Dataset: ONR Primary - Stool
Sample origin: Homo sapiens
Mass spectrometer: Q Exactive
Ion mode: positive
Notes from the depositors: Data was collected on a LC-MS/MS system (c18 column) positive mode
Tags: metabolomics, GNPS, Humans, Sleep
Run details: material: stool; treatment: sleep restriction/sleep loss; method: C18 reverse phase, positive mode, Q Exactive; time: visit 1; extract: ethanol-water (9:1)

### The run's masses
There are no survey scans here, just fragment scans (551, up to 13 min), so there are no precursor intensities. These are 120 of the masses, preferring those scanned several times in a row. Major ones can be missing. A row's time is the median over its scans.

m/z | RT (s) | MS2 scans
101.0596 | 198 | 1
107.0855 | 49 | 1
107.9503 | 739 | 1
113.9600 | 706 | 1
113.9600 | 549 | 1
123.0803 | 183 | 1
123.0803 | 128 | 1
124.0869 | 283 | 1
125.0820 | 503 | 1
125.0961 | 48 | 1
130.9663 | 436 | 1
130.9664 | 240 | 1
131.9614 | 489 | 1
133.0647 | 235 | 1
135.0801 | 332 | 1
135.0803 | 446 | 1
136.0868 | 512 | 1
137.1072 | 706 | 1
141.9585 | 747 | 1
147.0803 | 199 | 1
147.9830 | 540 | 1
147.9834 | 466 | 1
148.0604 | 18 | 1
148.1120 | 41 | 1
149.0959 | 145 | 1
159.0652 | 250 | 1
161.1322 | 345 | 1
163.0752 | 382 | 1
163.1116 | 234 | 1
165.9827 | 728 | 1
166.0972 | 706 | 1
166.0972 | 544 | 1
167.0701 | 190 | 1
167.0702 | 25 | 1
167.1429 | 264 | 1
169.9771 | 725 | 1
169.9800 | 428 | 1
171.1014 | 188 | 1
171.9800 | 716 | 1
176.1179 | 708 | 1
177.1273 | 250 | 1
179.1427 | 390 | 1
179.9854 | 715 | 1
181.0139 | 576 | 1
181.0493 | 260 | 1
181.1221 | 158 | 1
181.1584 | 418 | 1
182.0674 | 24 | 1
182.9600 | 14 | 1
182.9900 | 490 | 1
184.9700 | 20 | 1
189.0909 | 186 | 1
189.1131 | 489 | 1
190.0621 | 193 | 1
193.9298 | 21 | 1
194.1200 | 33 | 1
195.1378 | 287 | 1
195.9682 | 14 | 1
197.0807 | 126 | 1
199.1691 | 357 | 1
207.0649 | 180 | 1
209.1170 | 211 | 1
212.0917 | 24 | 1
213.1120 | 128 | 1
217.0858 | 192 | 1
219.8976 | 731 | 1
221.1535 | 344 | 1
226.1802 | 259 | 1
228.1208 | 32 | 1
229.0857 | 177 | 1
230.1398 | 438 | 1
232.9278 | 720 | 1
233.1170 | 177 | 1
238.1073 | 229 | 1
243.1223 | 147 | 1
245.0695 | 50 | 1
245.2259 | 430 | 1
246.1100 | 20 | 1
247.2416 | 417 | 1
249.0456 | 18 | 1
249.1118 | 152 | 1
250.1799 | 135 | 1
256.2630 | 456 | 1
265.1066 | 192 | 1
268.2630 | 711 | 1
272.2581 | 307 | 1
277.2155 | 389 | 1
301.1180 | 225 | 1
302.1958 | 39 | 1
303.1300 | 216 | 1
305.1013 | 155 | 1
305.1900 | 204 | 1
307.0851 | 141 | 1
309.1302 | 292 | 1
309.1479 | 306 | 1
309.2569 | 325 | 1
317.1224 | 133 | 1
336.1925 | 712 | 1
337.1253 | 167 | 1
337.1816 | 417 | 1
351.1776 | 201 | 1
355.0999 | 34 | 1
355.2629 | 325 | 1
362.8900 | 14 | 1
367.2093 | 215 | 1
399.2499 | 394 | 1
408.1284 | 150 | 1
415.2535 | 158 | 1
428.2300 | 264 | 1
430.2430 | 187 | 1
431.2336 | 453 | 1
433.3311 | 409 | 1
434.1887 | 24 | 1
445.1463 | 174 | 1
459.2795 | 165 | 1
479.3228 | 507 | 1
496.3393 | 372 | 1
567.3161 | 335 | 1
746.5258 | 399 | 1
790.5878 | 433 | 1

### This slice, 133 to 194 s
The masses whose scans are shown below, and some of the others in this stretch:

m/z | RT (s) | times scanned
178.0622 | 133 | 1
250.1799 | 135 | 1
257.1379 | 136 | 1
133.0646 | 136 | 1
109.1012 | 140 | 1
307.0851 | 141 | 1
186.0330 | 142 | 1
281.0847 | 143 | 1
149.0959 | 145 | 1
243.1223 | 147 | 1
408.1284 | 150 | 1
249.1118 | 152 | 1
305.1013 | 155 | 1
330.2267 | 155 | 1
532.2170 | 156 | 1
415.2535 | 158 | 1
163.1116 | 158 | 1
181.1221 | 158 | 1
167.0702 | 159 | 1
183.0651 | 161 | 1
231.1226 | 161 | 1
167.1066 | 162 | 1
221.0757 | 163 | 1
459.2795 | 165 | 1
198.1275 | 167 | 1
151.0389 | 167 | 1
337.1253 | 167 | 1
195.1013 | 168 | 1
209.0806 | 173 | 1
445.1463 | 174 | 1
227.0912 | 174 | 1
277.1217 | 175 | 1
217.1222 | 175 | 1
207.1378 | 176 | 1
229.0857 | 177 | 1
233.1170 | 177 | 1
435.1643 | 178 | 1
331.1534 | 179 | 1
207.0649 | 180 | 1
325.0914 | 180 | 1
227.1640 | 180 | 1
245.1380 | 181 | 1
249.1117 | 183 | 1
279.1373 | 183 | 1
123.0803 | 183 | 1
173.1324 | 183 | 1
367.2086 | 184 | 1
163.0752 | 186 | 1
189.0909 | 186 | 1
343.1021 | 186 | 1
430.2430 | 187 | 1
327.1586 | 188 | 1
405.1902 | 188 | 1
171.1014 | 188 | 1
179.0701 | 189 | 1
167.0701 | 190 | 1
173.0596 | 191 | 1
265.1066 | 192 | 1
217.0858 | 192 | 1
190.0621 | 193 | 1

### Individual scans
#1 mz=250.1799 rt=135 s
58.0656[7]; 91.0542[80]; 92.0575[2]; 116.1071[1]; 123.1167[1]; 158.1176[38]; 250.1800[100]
The ion is C15H24NO2+. Confidence 0.99.
Annotated peaks: 58.0656 C3H8N+ (loss of C12H16O2); 91.0542 C7H7+ (loss of C8H17NO2); 158.1176 C8H16NO2+ (loss of C7H8); 250.1800 precursor

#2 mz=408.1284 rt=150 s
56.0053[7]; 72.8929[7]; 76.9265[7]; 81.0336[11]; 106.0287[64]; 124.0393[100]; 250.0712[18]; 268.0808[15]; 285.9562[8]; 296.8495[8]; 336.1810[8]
C19H22NO9+; most likely C19H21NO9 as [M+H]+. No structure assigned. Confidence 0.95. Likely class: Organooxygen compounds.
Chance of each structure for C19H21NO9 [M+H]+: COc1cc(O)ccc1OC1OC(COC(=O)c2cccnc2)C(O)C(O)C1O (in silico): 0.10; COc1cc(OC2OC(COC(=O)c3cccnc3)C(O)C(O)C2O)ccc1O (in silico): 0.04; other: 0.86
Annotated peaks: 81.0336 C5H5O+; 106.0287 C6H4NO+; 124.0393 C6H6NO2+; 250.0712 C12H12NO5+ (loss of C7H10O4); 268.0808 C12H14NO6+ (loss of C7H8O3)

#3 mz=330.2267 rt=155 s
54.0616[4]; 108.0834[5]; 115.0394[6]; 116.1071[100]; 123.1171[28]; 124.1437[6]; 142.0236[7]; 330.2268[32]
C17H32NO5+; most likely C17H31NO5 as [M+H]+. No structure assigned. Confidence 0.93. Likely class: Fatty Acyls.
Chance of each structure for C17H31NO5 [M+H]+: COCCN1C(C)(C)CC(OC(=O)CCCC(=O)O)CC1(C)C (in silico): 0.09; COCCN1C(C)(C)CC(OC(=O)CCC(=O)OC)CC1(C)C (in silico): 0.06; other: 0.85
Annotated peaks: 115.0394 C5H7O3+; 116.1071 C6H14NO+; 123.1171 C9H15+; 330.2268 precursor

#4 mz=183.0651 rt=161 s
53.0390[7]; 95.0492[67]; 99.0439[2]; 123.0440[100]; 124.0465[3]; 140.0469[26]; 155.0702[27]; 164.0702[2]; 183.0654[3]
[M+H]+, C9H10O4, COc1cc(C=O)cc(OC)c1O, Syringaldehyde [level 2]. Class: Benzenoids / Phenols.
Annotated peaks: 53.0390 C4H5+ (loss of C5H6O4); 95.0492 C6H7O+ (loss of C3H4O3); 123.0440 C7H7O2+ (loss of C2H4O2); 140.0469 C7H8O3+•; 155.0702 C8H11O3+ (loss of CO); 183.0654 precursor

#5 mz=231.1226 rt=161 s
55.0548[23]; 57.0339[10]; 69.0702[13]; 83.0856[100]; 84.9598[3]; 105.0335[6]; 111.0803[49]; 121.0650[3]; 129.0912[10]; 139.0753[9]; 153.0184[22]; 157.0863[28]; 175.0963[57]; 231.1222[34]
The ion is C11H19O5+. Confidence 0.99.
Chance of each structure for C11H18O5 [M+H]+: 8-(oxiran-2-ylmethoxy)-8-oxooctanoic acid, O=C(O)CCCCCCC(=O)OCC1CO1: 0.24; O=C1CCCCCCC(=O)OC(CO)CO1 (in silico): 0.03; other: 0.73
Annotated peaks: 55.0548 C4H7+ (loss of C7H12O5); 57.0339 C3H5O+ (loss of C8H14O4); 69.0702 C5H9+ (loss of C6H10O5); 83.0856 C6H11+ (loss of C5H8O5); 105.0335 C7H5O+; 111.0803 C7H11O+ (loss of C4H8O4); 129.0912 C7H13O2+ (loss of C4H6O3); 139.0753 C8H11O2+ (loss of C3H8O3); 157.0863 C8H13O3+ (loss of C3H6O2); 175.0963 C8H15O4+ (loss of C3H4O); 231.1222 precursor

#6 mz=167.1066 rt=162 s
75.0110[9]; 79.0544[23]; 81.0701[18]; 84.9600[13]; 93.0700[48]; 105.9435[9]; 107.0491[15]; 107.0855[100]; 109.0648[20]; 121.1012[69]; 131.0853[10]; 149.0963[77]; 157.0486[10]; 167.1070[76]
The ion is C10H15O2+. Confidence 1.00.
Annotated peaks: 79.0544 C6H7+ (loss of C4H8O2); 81.0701 C6H9+ (loss of C4H6O2); 93.0700 C7H9+ (loss of C3H6O2); 107.0491 C7H7O+ (loss of C3H8O); 107.0855 C8H11+ (loss of C2H4O2); 109.0648 C7H9O+ (loss of C3H6O); 121.1012 C9H13+ (loss of CH2O2); 131.0853 C10H11+ (loss of 2 H2O); 149.0963 C10H13O+ (loss of H2O); 167.1070 precursor

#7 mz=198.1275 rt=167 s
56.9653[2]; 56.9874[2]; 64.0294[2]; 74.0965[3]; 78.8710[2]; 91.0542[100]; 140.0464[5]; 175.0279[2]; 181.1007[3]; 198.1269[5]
The ion is C14H16N+. Confidence 1.00. Likely class: Benzene and substituted derivatives.
Annotated peaks: 91.0542 C7H7+ (loss of C7H9N); 198.1269 precursor

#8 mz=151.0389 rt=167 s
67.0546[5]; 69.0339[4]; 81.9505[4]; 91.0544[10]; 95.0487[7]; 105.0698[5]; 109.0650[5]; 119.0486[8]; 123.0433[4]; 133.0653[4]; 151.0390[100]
The ion is C8H7O3+. Confidence 0.99.
Annotated peaks: 67.0546 C5H7+ (loss of C3O3); 69.0339 C4H5O+ (loss of C4H2O2); 95.0487 C6H7O+ (loss of C2O2); 123.0433 C7H7O2+ (loss of CO); 151.0390 precursor

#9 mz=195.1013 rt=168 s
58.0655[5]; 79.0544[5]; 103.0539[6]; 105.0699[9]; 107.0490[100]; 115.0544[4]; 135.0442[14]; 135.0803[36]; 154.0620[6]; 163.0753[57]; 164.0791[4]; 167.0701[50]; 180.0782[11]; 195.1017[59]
C11H15O3+; most likely C11H14O3 as [M+H]+. No structure assigned. Confidence 0.72.
Chance of each structure for C11H14O3 [M+H]+: 2,6-Dimethoxy-4-(1-propenyl)phenol, CC=Cc1cc(OC)c(O)c(OC)c1: 0.46; COc1cc2c(c(OC)c1O)CCC2: 0.07; 2,4-dimethoxy-6-[(E)-prop-1-enyl]phenol, CC=Cc1cc(OC)cc(OC)c1O: 0.03; other: 0.44
Annotated peaks: 79.0544 C6H7+ (loss of C5H8O3); 103.0539 C8H7+ (loss of C3H8O3); 105.0699 C8H9+ (loss of C3H6O3); 107.0490 C7H7O+ (loss of C4H8O2); 115.0544 C9H7+; 135.0442 C8H7O2+ (loss of C3H8O); 135.0803 C9H11O+ (loss of C2H4O2); 163.0753 C10H11O2+ (loss of CH4O); 167.0701 C9H11O3+ (loss of C2H4); 180.0782 C10H12O3+•; 195.1017 precursor

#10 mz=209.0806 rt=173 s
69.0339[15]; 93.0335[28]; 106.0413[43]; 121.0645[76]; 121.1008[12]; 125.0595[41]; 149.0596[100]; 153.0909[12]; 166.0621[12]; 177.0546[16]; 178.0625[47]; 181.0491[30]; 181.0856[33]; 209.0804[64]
The ion is C11H13O4+. Confidence 1.00.
Annotated peaks: 69.0339 C4H5O+ (loss of C7H8O3); 93.0335 C6H5O+ (loss of C5H8O3); 106.0413 C7H6O+•; 121.0645 C8H9O+ (loss of C3H4O3); 121.1008 C9H13+ (loss of C2O4); 125.0595 C7H9O2+ (loss of C4H4O2); 149.0596 C9H9O2+ (loss of C2H4O2); 153.0909 C9H13O2+ (loss of C2O2); 166.0621 C9H10O3+•; 177.0546 C10H9O3+ (loss of CH4O); 178.0625 C10H10O3+•; 181.0491 C9H9O4+ (loss of C2H4); 181.0856 C10H13O3+ (loss of CO); 209.0804 precursor

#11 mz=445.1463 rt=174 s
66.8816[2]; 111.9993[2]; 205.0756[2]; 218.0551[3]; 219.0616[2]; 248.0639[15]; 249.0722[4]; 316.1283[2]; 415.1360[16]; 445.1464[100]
C21H26NaO9+; most likely C21H26O9 as [M+Na]+. No structure assigned. Confidence 0.94.
Chance of each structure for C21H26O9 [M+Na]+: COc1cc(C(O)C(CO)Oc2c(OC)cc(C(=O)CCO)cc2OC)ccc1O: 0.51; other: 0.49
Annotated peaks: 218.0551 C10H11NaO4+•; 219.0616 C10H12NaO4+; 249.0722 C11H14NaO5+ (loss of C10H12O4); 316.1283 C16H21NaO5+•; 415.1360 C20H24NaO8+ (loss of CH2O); 445.1464 precursor

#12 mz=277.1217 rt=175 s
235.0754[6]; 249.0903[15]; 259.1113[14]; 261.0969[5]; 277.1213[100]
The ion is C19H17O2+. Confidence 0.98.
Annotated peaks: 235.0754 C16H11O2+ (loss of C3H6); 249.0903 C17H13O2+ (loss of C2H4); 259.1113 C19H15O+ (loss of H2O); 277.1213 precursor

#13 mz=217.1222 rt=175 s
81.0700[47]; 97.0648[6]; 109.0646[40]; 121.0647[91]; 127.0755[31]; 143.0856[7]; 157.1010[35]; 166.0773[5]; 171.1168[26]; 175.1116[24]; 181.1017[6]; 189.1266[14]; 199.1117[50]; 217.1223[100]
The ion is C14H17O2+. Confidence 0.99.
Annotated peaks: 81.0700 C6H9+ (loss of C8H8O2); 97.0648 C6H9O+ (loss of C8H8O); 109.0646 C7H9O+ (loss of C7H8O); 121.0647 C8H9O+ (loss of C6H8O); 127.0755 C7H11O2+ (loss of C7H6); 143.0856 C11H11+ (loss of C3H6O2); 157.1010 C12H13+ (loss of C2H4O2); 171.1168 C13H15+ (loss of CH2O2); 175.1116 C12H15O+ (loss of C2H2O); 181.1017 C14H13+ (loss of 2 H2O); 189.1266 C13H17O+ (loss of CO); 199.1117 C14H15O+ (loss of H2O); 217.1223 precursor

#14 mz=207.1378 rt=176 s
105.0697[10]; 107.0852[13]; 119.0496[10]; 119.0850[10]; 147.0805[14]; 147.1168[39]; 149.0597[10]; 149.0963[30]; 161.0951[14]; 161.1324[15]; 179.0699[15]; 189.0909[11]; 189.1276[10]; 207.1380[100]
The ion is C13H19O2+. Confidence 0.99.
Annotated peaks: 105.0697 C8H9+ (loss of C5H10O2); 107.0852 C8H11+ (loss of C5H8O2); 119.0496 C8H7O+ (loss of C5H12O); 119.0850 C9H11+ (loss of C4H8O2); 147.0805 C10H11O+ (loss of C3H8O); 147.1168 C11H15+ (loss of C2H4O2); 149.0597 C9H9O2+ (loss of C4H10); 149.0963 C10H13O+ (loss of C3H6O); 161.0951 C11H13O+ (loss of C2H6O); 161.1324 C12H17+ (loss of CH2O2); 189.1276 C13H17O+ (loss of H2O); 207.1380 precursor

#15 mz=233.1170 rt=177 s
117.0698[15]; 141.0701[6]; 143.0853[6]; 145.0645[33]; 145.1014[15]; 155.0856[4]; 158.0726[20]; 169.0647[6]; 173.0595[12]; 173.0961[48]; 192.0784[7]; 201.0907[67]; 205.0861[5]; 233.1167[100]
The ion is C14H17O3+. Confidence 1.00.
Annotated peaks: 117.0698 C9H9+ (loss of C5H8O3); 141.0701 C11H9+ (loss of C3H8O3); 143.0853 C11H11+ (loss of C3H6O3); 145.0645 C10H9O+ (loss of C4H8O2); 145.1014 C11H13+ (loss of C3H4O3); 155.0856 C12H11+ (loss of C2H6O3); 158.0726 C11H10O+•; 169.0647 C12H9O+; 173.0595 C11H9O2+ (loss of C3H8O); 173.0961 C12H13O+ (loss of C2H4O2); 201.0907 C13H13O2+ (loss of CH4O); 205.0861 C12H13O3+ (loss of C2H4); 233.1167 precursor

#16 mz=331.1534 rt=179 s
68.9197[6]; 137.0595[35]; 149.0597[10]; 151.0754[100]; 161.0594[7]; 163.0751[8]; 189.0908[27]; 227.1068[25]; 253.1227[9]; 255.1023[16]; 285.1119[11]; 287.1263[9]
The ion is C19H23O5+. Confidence 1.00.
Annotated peaks: 137.0595 C8H9O2+ (loss of C11H14O3); 149.0597 C9H9O2+ (loss of C10H14O3); 151.0754 C9H11O2+ (loss of C10H12O3); 161.0594 C10H9O2+ (loss of C9H14O3); 163.0751 C10H11O2+ (loss of C9H12O3); 189.0908 C12H13O2+ (loss of C7H10O3); 227.1068 C15H15O2+ (loss of C4H8O3); 253.1227 C17H17O2+ (loss of C2H6O3); 255.1023 C16H15O3+ (loss of C3H8O2); 285.1119 C17H17O4+ (loss of C2H6O); 287.1263 C17H19O4+ (loss of C2H4O)

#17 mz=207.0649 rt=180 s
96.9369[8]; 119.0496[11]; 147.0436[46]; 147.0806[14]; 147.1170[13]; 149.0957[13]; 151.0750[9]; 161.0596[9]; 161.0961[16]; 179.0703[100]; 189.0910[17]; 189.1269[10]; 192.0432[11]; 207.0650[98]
The ion is C11H11O4+. Confidence 1.00.
Annotated peaks: 119.0496 C8H7O+ (loss of C3H4O3); 147.0436 C9H7O2+ (loss of C2H4O2); 151.0750 C9H11O2+ (loss of C2O2); 161.0596 C10H9O2+ (loss of CH2O2); 179.0703 C10H11O3+ (loss of CO); 207.0650 precursor

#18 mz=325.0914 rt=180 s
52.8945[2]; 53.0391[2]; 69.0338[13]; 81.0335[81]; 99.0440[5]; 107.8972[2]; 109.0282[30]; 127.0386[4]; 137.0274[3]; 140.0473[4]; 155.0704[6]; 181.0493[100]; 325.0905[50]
The ion is C15H17O8+. Confidence 0.98.
Chance of each structure for C15H20O10 [M+H-2H2O]+: COc1cc(C(=O)OCC2OC(O)C(O)C(O)C2O)cc(OC)c1O: 0.28; other: 0.72
Annotated peaks: 69.0338 C4H5O+; 81.0335 C5H5O+; 99.0440 C5H7O2+; 109.0282 C6H5O2+; 155.0704 C8H11O3+ (loss of C7H6O5); 181.0493 C9H9O4+ (loss of C6H8O4); 325.0905 precursor

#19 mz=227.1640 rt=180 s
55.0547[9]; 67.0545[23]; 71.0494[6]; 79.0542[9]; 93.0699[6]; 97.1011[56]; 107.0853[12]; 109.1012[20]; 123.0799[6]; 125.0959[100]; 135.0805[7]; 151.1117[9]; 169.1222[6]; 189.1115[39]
The ion is C13H23O3+. Confidence 1.00.
Annotated peaks: 55.0547 C4H7+ (loss of C9H16O3); 67.0545 C5H7+ (loss of C8H16O3); 71.0494 C4H7O+ (loss of C9H16O2); 79.0542 C6H7+ (loss of C7H16O3); 93.0699 C7H9+ (loss of C6H14O3); 97.1011 C7H13+ (loss of C6H10O3); 107.0853 C8H11+ (loss of C5H12O3); 109.1012 C8H13+ (loss of C5H10O3); 123.0799 C8H11O+ (loss of C5H12O2); 125.0959 C8H13O+ (loss of C5H10O2); 151.1117 C10H15O+ (loss of C3H8O2); 169.1222 C10H17O2+ (loss of C3H6O)

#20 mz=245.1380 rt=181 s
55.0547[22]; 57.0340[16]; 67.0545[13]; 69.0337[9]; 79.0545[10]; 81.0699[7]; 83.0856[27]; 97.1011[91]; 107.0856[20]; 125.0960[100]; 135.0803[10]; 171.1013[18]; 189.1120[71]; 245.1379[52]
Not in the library, but it fragments like Diethyl 2-methyl-3-oxosuccinate (CCOC(=O)C(=O)C(C)C(=O)OCC) offset by +42.0470 = +C3H6. Formula C12H20O5, [M+H]+. The formula is firmer than the structure.
Annotated peaks: 55.0547 C4H7+ (loss of C8H14O5); 57.0340 C3H5O+ (loss of C9H16O4); 67.0545 C5H7+ (loss of C7H14O5); 69.0337 C4H5O+ (loss of C8H16O4); 79.0545 C6H7+ (loss of C6H14O5); 81.0699 C6H9+ (loss of C6H12O5); 83.0856 C6H11+ (loss of C6H10O5); 97.1011 C7H13+ (loss of C5H8O5); 107.0856 C8H11+ (loss of C4H10O5); 125.0960 C8H13O+ (loss of C4H8O4); 135.0803 C9H11O+; 171.1013 C9H15O3+ (loss of C3H6O2); 189.1120 C9H17O4+ (loss of C3H4O); 245.1379 precursor

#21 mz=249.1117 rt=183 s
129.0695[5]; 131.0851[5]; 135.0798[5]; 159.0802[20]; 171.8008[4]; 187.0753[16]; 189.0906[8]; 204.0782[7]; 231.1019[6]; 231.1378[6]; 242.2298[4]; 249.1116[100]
The ion is C14H17O4+. Confidence 1.00.
Annotated peaks: 129.0695 C10H9+ (loss of C4H8O4); 131.0851 C10H11+ (loss of C4H6O4); 135.0798 C9H11O+ (loss of C5H6O3); 159.0802 C11H11O+ (loss of C3H6O3); 187.0753 C12H11O2+ (loss of C2H6O2); 189.0906 C12H13O2+ (loss of C2H4O2); 204.0782 C12H12O3+•; 231.1019 C14H15O3+ (loss of H2O); 249.1116 precursor

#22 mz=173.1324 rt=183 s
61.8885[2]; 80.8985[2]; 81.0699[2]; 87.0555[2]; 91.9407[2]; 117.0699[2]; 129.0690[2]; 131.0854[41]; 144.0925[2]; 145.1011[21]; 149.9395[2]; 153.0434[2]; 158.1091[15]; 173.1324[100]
The ion is C13H17+. Confidence 1.00.
Annotated peaks: 81.0699 C6H9+ (loss of C7H8); 117.0699 C9H9+ (loss of C4H8); 129.0690 C10H9+ (loss of C3H8); 131.0854 C10H11+ (loss of C3H6); 145.1011 C11H13+ (loss of C2H4); 158.1091 C12H14+•; 173.1324 precursor

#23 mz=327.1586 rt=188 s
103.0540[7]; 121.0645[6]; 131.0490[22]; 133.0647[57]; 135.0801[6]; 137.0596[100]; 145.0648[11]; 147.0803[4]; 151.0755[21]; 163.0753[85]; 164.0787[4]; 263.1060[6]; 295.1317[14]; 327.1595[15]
The ion is C20H23O4+. Confidence 1.00.
Annotated peaks: 103.0540 C8H7+; 121.0645 C8H9O+; 131.0490 C9H7O+ (loss of C11H16O3); 133.0647 C9H9O+ (loss of C11H14O3); 135.0801 C9H11O+ (loss of C11H12O3); 137.0596 C8H9O2+ (loss of C12H14O2); 145.0648 C10H9O+ (loss of C10H14O3); 147.0803 C10H11O+ (loss of C10H12O3); 151.0755 C9H11O2+ (loss of C11H12O2); 163.0753 C10H11O2+ (loss of C10H12O2); 263.1060 C18H15O2+; 295.1317 C19H19O3+ (loss of CH4O); 327.1595 precursor

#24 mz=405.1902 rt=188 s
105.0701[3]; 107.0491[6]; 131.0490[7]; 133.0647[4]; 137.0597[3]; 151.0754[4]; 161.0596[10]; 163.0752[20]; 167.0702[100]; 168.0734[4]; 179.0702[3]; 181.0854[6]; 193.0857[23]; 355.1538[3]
The ion is C22H29O7+. Confidence 1.00.
Annotated peaks: 107.0491 C7H7O+; 131.0490 C9H7O+; 133.0647 C9H9O+; 161.0596 C10H9O2+; 163.0752 C10H11O2+; 167.0702 C9H11O3+; 181.0854 C10H13O3+; 193.0857 C11H13O3+

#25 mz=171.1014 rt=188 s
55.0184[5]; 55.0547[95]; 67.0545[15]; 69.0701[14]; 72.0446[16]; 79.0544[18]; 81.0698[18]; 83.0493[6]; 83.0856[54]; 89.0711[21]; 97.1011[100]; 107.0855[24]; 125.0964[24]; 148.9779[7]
The ion is C9H15O3+. Confidence 1.00. Likely class: Lactones.
Annotated peaks: 55.0184 C3H3O+ (loss of C6H12O2); 55.0547 C4H7+ (loss of C5H8O3); 67.0545 C5H7+ (loss of C4H8O3); 69.0701 C5H9+ (loss of C4H6O3); 79.0544 C6H7+ (loss of C3H8O3); 81.0698 C6H9+ (loss of C3H6O3); 83.0493 C5H7O+ (loss of C4H8O2); 83.0856 C6H11+ (loss of C3H4O3); 97.1011 C7H13+ (loss of C2H2O3); 107.0855 C8H11+ (loss of CH2O2 + H2O); 125.0964 C8H13O+ (loss of CH2O2)

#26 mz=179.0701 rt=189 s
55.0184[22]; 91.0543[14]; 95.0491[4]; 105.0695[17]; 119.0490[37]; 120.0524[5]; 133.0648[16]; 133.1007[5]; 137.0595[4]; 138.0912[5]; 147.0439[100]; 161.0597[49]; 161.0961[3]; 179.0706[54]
[M+H]+, C10H10O3, c1cc(O)c(OC)cc1C=CC=O, Coniferyl aldehyde [level 2]. (Benzenoids / Phenols).
Annotated peaks: 55.0184 C3H3O+ (loss of C7H8O2); 91.0543 C7H7+ benzyl/tropylium; 95.0491 C6H7O+ (loss of C4H4O2); 105.0695 C8H9+ (loss of C2H2O3); 119.0490 C8H7O+ (loss of C2H4O2); 133.0648 C9H9O+ (loss of CH2O2); 137.0595 C8H9O2+ (loss of C2H2O); 147.0439 C9H7O2+ coumaroyl acylium; 161.0597 C10H9O2+ (loss of H2O); 179.0706 precursor

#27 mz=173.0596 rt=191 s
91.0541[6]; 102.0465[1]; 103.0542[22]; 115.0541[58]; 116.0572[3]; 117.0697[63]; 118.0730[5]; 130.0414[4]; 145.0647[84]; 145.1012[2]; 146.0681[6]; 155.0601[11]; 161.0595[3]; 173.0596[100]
The ion is C11H9O2+. Confidence 1.00.
Annotated peaks: 91.0541 C7H7+ (loss of C4H2O2); 103.0542 C8H7+ (loss of C3H2O2); 115.0541 C9H7+ (loss of C2H2O2); 117.0697 C9H9+ (loss of C2O2); 145.0647 C10H9O+ (loss of CO); 173.0596 precursor

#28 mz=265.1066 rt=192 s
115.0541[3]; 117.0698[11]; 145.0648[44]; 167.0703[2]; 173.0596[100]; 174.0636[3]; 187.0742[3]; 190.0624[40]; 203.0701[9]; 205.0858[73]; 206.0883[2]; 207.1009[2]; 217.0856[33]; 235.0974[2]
The ion is C14H17O5+. Confidence 1.00.
Annotated peaks: 117.0698 C9H9+ (loss of C5H8O5); 145.0648 C10H9O+ (loss of C4H8O4); 173.0596 C11H9O2+ (loss of C3H8O3); 190.0624 C11H10O3+•; 203.0701 C12H11O3+ (loss of C2H6O2); 205.0858 C12H13O3+ (loss of C2H4O2); 217.0856 C13H13O3+ (loss of CH4O2)

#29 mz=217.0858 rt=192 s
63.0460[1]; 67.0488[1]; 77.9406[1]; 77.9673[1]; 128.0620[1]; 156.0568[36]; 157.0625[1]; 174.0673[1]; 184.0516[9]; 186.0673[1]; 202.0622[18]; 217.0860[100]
The ion is C13H13O3+. Confidence 1.00.
Annotated peaks: 156.0568 C11H8O+•; 184.0516 C12H8O2+•; 202.0622 C12H10O3+•; 217.0860 precursor

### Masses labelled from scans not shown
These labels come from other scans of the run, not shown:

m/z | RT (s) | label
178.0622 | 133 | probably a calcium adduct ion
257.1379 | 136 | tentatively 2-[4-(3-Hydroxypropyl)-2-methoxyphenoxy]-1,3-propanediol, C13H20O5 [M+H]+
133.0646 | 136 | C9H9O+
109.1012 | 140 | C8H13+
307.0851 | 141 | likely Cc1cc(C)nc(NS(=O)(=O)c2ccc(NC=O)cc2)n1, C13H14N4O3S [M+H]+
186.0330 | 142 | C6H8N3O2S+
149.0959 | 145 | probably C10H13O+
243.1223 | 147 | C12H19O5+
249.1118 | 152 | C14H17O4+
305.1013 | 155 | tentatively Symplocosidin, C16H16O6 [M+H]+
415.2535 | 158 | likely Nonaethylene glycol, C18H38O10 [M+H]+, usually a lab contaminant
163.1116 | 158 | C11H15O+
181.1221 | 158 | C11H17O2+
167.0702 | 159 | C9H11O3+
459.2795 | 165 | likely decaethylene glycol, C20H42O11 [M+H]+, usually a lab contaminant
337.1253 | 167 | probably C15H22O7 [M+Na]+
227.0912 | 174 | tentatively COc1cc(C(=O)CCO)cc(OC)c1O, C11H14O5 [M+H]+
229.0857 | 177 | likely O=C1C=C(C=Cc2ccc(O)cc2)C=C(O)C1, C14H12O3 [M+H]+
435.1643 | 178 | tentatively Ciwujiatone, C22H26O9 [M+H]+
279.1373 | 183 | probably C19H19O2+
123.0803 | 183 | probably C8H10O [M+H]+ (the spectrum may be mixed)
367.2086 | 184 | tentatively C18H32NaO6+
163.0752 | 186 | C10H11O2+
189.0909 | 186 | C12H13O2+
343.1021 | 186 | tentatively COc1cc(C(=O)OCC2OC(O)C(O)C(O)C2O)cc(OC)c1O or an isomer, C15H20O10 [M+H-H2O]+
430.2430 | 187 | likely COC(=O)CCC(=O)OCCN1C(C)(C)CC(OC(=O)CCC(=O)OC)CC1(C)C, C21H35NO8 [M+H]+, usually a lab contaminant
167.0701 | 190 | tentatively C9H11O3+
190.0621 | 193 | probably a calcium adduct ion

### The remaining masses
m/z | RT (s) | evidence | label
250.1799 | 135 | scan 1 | C15H24NO2+
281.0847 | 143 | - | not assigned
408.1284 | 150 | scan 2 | probably C19H21NO9 [M+H]+
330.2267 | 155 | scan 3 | probably C17H31NO5 [M+H]+
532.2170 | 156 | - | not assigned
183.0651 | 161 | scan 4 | putatively Syringaldehyde, C9H10O4 [M+H]+
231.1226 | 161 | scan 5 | C11H19O5+
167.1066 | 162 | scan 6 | C10H15O2+
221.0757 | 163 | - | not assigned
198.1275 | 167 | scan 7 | C14H16N+
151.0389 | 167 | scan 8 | C8H7O3+
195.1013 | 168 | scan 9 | probably C11H14O3 [M+H]+
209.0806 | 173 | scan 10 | C11H13O4+
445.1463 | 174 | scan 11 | probably C21H26O9 [M+Na]+
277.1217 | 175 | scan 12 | C19H17O2+
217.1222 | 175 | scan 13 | C14H17O2+
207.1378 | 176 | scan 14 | C13H19O2+
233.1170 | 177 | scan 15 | C14H17O3+
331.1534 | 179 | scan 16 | C19H23O5+
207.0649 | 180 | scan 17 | C11H11O4+
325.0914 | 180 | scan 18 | C15H17O8+
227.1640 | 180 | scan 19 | C13H23O3+
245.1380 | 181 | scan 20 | probably C12H20O5 [M+H]+
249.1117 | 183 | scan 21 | C14H17O4+
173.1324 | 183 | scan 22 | C13H17+
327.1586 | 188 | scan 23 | C20H23O4+
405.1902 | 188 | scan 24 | C22H29O7+
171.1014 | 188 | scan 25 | C9H15O3+
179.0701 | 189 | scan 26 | putatively Coniferyl aldehyde, C10H10O3 [M+H]+
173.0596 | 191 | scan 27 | C11H9O2+
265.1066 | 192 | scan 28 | C14H17O5+
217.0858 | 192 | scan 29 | C13H13O3+